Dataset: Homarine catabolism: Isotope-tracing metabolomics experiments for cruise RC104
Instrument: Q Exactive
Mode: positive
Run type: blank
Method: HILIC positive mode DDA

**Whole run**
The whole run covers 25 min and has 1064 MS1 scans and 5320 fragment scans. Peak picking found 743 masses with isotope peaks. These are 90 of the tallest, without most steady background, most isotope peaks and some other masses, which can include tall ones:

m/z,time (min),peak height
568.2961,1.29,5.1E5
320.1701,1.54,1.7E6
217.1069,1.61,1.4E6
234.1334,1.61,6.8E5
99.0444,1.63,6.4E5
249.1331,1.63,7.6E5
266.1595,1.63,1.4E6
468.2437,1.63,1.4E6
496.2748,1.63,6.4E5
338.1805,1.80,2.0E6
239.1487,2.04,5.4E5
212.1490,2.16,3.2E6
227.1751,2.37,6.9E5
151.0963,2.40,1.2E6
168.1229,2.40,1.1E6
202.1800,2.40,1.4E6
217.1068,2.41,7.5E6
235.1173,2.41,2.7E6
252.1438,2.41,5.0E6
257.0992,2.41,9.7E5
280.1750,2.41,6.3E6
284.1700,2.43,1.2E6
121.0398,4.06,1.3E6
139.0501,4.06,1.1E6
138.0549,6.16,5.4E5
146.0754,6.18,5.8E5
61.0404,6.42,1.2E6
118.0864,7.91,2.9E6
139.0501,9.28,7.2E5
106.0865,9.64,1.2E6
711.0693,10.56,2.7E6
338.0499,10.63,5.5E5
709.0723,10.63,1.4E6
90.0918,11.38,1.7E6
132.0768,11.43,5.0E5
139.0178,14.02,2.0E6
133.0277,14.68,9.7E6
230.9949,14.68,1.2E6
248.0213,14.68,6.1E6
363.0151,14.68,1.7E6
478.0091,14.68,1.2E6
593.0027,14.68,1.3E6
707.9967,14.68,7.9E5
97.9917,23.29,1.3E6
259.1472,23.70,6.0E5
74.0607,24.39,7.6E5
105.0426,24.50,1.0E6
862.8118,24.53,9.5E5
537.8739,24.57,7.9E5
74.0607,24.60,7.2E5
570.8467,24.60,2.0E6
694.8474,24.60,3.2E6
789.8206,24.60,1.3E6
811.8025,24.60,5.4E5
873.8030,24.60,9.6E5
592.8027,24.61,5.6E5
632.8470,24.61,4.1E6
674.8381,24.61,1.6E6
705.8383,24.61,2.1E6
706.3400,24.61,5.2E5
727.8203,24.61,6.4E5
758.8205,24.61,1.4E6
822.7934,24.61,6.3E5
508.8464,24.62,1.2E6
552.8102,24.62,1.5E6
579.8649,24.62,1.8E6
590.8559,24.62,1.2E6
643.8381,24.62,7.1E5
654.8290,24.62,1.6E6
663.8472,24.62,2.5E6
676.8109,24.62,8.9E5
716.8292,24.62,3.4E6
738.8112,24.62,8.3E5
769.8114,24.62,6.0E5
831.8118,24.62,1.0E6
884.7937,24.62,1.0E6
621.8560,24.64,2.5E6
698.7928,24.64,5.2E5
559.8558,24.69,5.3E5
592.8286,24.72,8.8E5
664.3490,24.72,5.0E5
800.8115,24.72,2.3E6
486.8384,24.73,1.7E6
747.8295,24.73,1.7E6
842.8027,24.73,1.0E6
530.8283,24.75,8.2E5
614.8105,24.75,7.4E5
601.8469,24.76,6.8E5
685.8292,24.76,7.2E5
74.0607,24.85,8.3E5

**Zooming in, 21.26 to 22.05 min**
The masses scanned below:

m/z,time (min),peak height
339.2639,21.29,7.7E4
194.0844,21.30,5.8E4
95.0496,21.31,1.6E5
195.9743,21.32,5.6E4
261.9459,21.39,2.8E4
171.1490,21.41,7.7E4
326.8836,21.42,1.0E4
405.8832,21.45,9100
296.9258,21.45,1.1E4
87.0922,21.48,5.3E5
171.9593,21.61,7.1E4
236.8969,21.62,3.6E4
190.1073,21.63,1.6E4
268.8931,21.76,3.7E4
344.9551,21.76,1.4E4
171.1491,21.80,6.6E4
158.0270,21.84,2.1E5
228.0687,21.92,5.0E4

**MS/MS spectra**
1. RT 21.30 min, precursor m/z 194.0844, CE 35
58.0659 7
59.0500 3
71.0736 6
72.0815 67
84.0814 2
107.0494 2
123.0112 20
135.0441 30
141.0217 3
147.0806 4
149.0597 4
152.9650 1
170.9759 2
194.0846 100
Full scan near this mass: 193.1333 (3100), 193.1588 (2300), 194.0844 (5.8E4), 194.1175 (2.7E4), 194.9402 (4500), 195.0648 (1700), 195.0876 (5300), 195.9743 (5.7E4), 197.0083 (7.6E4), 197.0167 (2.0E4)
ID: Ion formula probably C7H16NO3S+.
Fragment ions: 58.0659: C3H8N+ | 59.0500: C3H7O+ | 72.0815: C4H10N+ | 123.0112: C3H7O3S+ | 194.0846: C7H16NO3S+ (precursor)

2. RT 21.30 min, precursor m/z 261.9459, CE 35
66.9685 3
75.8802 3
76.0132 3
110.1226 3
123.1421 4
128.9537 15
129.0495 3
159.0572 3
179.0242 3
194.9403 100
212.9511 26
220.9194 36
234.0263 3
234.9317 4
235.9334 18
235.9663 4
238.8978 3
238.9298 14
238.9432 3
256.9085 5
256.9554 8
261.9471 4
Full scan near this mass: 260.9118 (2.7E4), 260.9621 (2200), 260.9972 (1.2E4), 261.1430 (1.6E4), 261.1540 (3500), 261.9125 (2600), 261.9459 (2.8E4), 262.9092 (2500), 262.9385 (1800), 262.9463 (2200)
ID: Reads as inorganic or metal-containing ion.

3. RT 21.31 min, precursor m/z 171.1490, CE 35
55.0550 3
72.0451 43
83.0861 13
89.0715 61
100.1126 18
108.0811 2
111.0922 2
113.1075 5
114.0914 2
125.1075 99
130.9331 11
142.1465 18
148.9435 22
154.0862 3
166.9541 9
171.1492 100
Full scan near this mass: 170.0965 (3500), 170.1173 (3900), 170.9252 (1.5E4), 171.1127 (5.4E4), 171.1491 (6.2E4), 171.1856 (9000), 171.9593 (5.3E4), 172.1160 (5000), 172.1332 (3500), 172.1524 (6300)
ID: Ion C9H19N2O+, likely [M+H]+ of C9H18N2O; structure open. A better scan would help confirm this. The spectrum may be mixed.
Fragment ions: 72.0451: C3H6NO+ | 83.0861: C6H11+ | 89.0715: C3H9N2O+ | 100.1126: C6H14N+ | 113.1075: C6H13N2+ | 125.1075: C7H13N2+ | 171.1492: C9H19N2O+ (precursor)
Ranked candidates for C9H18N2O [M+H]+: 3-Cyclohexyl-1,1-dimethylurea, CN(C)C(=O)NC1CCCCC1 (14%) | not listed (86%)

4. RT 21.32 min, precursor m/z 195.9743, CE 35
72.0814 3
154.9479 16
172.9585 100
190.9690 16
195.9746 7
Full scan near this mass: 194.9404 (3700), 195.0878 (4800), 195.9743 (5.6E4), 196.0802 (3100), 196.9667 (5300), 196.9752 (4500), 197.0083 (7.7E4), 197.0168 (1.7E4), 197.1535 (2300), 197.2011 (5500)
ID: Reads as inorganic or metal-containing ion.

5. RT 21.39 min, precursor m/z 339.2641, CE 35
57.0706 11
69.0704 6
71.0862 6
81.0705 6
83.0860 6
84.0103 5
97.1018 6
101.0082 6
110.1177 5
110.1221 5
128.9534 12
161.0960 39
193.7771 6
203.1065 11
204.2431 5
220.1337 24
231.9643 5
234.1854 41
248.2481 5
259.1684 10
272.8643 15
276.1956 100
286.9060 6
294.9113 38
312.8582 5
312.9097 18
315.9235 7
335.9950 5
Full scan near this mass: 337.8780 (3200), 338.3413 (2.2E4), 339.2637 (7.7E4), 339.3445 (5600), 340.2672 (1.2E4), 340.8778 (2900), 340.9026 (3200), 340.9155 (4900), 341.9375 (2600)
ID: Small ions: 97.1018 C7H13+, 83.0860 C6H11+, 81.0705 C6H9+, 71.0862 C5H11+, 69.0704 C5H9+. Formula: undetermined. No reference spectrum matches.

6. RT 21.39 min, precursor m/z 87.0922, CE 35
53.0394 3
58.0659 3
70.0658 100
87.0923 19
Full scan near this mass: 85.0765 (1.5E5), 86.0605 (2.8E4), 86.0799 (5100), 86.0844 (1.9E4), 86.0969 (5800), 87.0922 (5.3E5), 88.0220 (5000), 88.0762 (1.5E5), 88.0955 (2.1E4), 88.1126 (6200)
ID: Ion C4H11N2+, likely [M+H]+ of C4H10N2; structure open.
Fragment ions: 70.0658: C4H8N+ | 87.0923: C4H11N2+ (precursor)
Ranked candidates for C4H10N2 [M+H]+: 2-methylprop-1-ene-1,1-diamine, CC(C)=C(N)N (11%) | 1-imino-2-methylpropan-2-amine, CC(C)(N)C=N (4%) | but-3-ene-1,1-diamine, C=CCC(N)N (4%) | 2-(methylideneamino)propan-2-amine, C=NC(C)(C)N (4%) | pyrrolidin-3-amine, NC1CCNC1 (3%) | not listed (74%)

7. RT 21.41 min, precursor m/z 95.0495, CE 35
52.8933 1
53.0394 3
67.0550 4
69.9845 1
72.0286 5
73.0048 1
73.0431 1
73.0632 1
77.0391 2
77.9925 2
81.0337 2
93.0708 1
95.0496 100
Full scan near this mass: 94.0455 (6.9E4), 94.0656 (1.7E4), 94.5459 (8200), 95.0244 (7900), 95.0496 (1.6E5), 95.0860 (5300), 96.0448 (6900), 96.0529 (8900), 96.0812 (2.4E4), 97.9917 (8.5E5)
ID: Mass differences fit H2O to 77.0391, CO to 67.0550, C2H2O to 53.0394. Small ions: 81.0337 C5H5O+, 77.0391 C6H5+. Formula: undetermined. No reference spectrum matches.

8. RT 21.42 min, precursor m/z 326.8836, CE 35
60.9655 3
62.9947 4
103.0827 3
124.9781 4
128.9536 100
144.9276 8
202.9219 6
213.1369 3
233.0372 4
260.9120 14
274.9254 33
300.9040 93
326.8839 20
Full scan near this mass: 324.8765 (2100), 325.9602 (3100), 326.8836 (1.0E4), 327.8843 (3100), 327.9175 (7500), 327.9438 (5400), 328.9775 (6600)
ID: Reads as inorganic or metal-containing ion.

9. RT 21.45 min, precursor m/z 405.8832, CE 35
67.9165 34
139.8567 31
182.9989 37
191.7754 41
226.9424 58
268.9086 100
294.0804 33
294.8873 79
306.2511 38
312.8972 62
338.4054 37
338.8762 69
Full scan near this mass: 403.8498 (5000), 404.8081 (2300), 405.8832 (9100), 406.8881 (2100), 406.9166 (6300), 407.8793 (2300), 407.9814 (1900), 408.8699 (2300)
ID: Reads as inorganic or metal-containing ion.

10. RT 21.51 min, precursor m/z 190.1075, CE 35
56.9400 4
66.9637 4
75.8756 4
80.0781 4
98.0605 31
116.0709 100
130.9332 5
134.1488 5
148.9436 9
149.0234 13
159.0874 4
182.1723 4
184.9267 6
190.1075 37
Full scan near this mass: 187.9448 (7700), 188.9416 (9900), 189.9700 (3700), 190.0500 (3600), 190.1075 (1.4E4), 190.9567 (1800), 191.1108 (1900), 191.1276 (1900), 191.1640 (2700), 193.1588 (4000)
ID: Ion formula probably C8H16NO4+. The call may need more than this one scan.
Fragment ions: 98.0605: C5H8NO+ | 116.0709: C5H10NO2+ | 190.1075: C8H16NO4+ (precursor)

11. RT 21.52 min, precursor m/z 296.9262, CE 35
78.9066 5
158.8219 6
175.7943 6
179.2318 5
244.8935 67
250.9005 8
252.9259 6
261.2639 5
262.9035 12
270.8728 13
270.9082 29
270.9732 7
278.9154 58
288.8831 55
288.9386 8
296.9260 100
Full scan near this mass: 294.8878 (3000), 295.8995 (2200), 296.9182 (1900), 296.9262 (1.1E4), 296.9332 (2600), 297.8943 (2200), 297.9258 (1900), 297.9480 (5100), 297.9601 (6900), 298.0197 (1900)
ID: Reads as inorganic or metal-containing ion.

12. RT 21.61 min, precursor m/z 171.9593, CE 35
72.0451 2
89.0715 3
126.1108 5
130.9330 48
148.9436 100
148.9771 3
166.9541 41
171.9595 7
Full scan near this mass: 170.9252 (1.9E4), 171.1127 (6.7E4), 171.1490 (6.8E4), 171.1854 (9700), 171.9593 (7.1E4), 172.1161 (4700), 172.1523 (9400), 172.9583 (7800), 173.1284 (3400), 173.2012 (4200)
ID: Reads as inorganic or metal-containing ion.

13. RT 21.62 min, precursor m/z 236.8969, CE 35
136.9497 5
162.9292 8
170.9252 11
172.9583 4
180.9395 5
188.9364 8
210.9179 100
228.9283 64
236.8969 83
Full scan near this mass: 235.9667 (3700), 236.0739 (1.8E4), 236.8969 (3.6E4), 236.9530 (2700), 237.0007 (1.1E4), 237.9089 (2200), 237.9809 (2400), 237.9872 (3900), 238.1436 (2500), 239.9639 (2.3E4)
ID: Reads as inorganic or metal-containing ion.

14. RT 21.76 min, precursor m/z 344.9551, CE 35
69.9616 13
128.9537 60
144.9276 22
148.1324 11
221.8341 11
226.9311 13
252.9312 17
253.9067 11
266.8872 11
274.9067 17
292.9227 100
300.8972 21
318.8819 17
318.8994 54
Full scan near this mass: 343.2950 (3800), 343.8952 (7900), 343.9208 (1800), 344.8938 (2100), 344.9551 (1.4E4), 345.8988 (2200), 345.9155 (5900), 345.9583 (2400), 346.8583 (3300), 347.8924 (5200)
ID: Reads as inorganic or metal-containing ion.

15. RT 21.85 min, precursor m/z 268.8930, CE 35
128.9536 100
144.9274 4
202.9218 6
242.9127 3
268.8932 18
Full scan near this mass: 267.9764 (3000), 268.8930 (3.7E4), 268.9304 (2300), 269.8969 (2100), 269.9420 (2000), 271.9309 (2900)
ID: Reads as inorganic or metal-containing ion.

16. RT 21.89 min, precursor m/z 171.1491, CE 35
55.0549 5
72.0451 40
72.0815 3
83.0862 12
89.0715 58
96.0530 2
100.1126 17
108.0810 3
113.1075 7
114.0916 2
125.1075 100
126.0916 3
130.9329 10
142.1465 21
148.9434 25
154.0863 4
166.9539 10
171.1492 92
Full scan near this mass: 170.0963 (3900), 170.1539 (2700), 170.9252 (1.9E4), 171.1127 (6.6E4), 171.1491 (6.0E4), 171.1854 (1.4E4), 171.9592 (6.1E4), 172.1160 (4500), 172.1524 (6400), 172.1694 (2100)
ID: Ion C9H19N2O+, likely [M+H]+ of C9H18N2O; structure open.
Fragment ions: 55.0549: C4H7+ | 72.0451: C3H6NO+ | 83.0862: C6H11+ | 89.0715: C3H9N2O+ | 100.1126: C6H14N+ | 113.1075: C6H13N2+ | 125.1075: C7H13N2+ | 171.1492: C9H19N2O+ (precursor)
Ranked candidates for C9H18N2O [M+H]+: 3-Cyclohexyl-1,1-dimethylurea, CN(C)C(=O)NC1CCCCC1 (16%) | not listed (84%)

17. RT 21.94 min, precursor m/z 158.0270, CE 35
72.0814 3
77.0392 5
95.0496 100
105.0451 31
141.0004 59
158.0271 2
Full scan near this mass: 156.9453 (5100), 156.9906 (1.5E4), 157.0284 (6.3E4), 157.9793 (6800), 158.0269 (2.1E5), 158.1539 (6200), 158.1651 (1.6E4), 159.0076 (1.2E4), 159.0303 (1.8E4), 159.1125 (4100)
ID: [M+H]+ of Benzenesulfonamide (C6H7NO2S); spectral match. N=S(=O)(O)c1ccccc1.
Fragment ions: 77.0392: C6H5+ phenyl | 95.0496: C6H7O+ | 141.0004: C6H5O2S+ | 158.0271: C6H8NO2S+ (precursor)

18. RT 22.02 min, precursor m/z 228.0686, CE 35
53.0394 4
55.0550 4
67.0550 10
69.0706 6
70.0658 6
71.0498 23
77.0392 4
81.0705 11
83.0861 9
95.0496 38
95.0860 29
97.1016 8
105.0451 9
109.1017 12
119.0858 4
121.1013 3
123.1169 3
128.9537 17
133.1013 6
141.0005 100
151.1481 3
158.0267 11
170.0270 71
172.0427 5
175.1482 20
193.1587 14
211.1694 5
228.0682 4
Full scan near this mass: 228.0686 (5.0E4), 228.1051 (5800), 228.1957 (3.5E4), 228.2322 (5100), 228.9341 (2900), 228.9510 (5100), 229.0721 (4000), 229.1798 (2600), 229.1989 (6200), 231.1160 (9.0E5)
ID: Ion C10H14NO3S+, likely [M+H]+ of C10H13NO3S; structure open. Likely class: Benzene and substituted derivatives.
Fragment ions: 53.0394: C4H5+ | 67.0550: C5H7+ | 69.0706: C5H9+ | 70.0658: C4H8N+ | 71.0498: C4H7O+ | 81.0705: C6H9+ | 83.0861: C6H11+ | 95.0496: C6H7O+ | 95.0860: C7H11+ | 97.1016: C7H13+ | 109.1017: C8H13+ | 133.1013: C10H13+ | 141.0005: C6H5O2S+ | 158.0267: C6H8NO2S+ | 170.0270: C7H8NO2S+ | 172.0427: C7H10NO2S+ | 228.0682: C10H14NO3S+ (precursor)
Ranked candidates for C10H13NO3S [M+H]+: N-(3-oxobutyl)benzenesulfonamide, CC(=O)CCNS(=O)(=O)c1ccccc1 (16%) | not listed (84%)

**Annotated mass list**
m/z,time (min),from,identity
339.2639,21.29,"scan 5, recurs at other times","unassigned (perhaps background, or a peak's tail)"
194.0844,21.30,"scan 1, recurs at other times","tentatively C7H16NO3S+ (perhaps background, or a peak's tail)"
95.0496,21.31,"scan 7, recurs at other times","unassigned (perhaps background, or a peak's tail)"
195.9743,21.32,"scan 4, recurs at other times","probably an inorganic or metal-containing ion (perhaps background, or a peak's tail)"
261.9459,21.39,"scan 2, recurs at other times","probably an inorganic or metal-containing ion (perhaps background, or a peak's tail)"
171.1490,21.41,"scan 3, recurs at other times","probably C9H18N2O [M+H]+ (the spectrum may be mixed) (perhaps background, or a peak's tail)"
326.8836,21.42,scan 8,probably an inorganic or metal-containing ion
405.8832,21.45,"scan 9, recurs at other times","probably an inorganic or metal-containing ion (perhaps background, or a peak's tail)"
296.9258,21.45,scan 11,probably an inorganic or metal-containing ion
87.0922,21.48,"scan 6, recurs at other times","probably C4H10N2 [M+H]+ (perhaps background, or a peak's tail)"
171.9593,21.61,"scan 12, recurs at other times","probably an inorganic or metal-containing ion (perhaps background, or a peak's tail)"
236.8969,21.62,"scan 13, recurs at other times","probably an inorganic or metal-containing ion (perhaps background, or a peak's tail)"
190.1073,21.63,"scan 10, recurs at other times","tentatively C8H16NO4+ (perhaps background, or a peak's tail)"
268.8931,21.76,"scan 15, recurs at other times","probably an inorganic or metal-containing ion (perhaps background, or a peak's tail)"
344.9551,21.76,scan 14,probably an inorganic or metal-containing ion
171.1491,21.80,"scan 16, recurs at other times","probably C9H18N2O [M+H]+ (perhaps background, or a peak's tail)"
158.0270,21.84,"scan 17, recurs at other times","putatively Benzenesulfonamide, C6H7NO2S [M+H]+ (perhaps background, or a peak's tail)"
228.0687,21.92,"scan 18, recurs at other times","probably C10H13NO3S [M+H]+ (perhaps background, or a peak's tail)"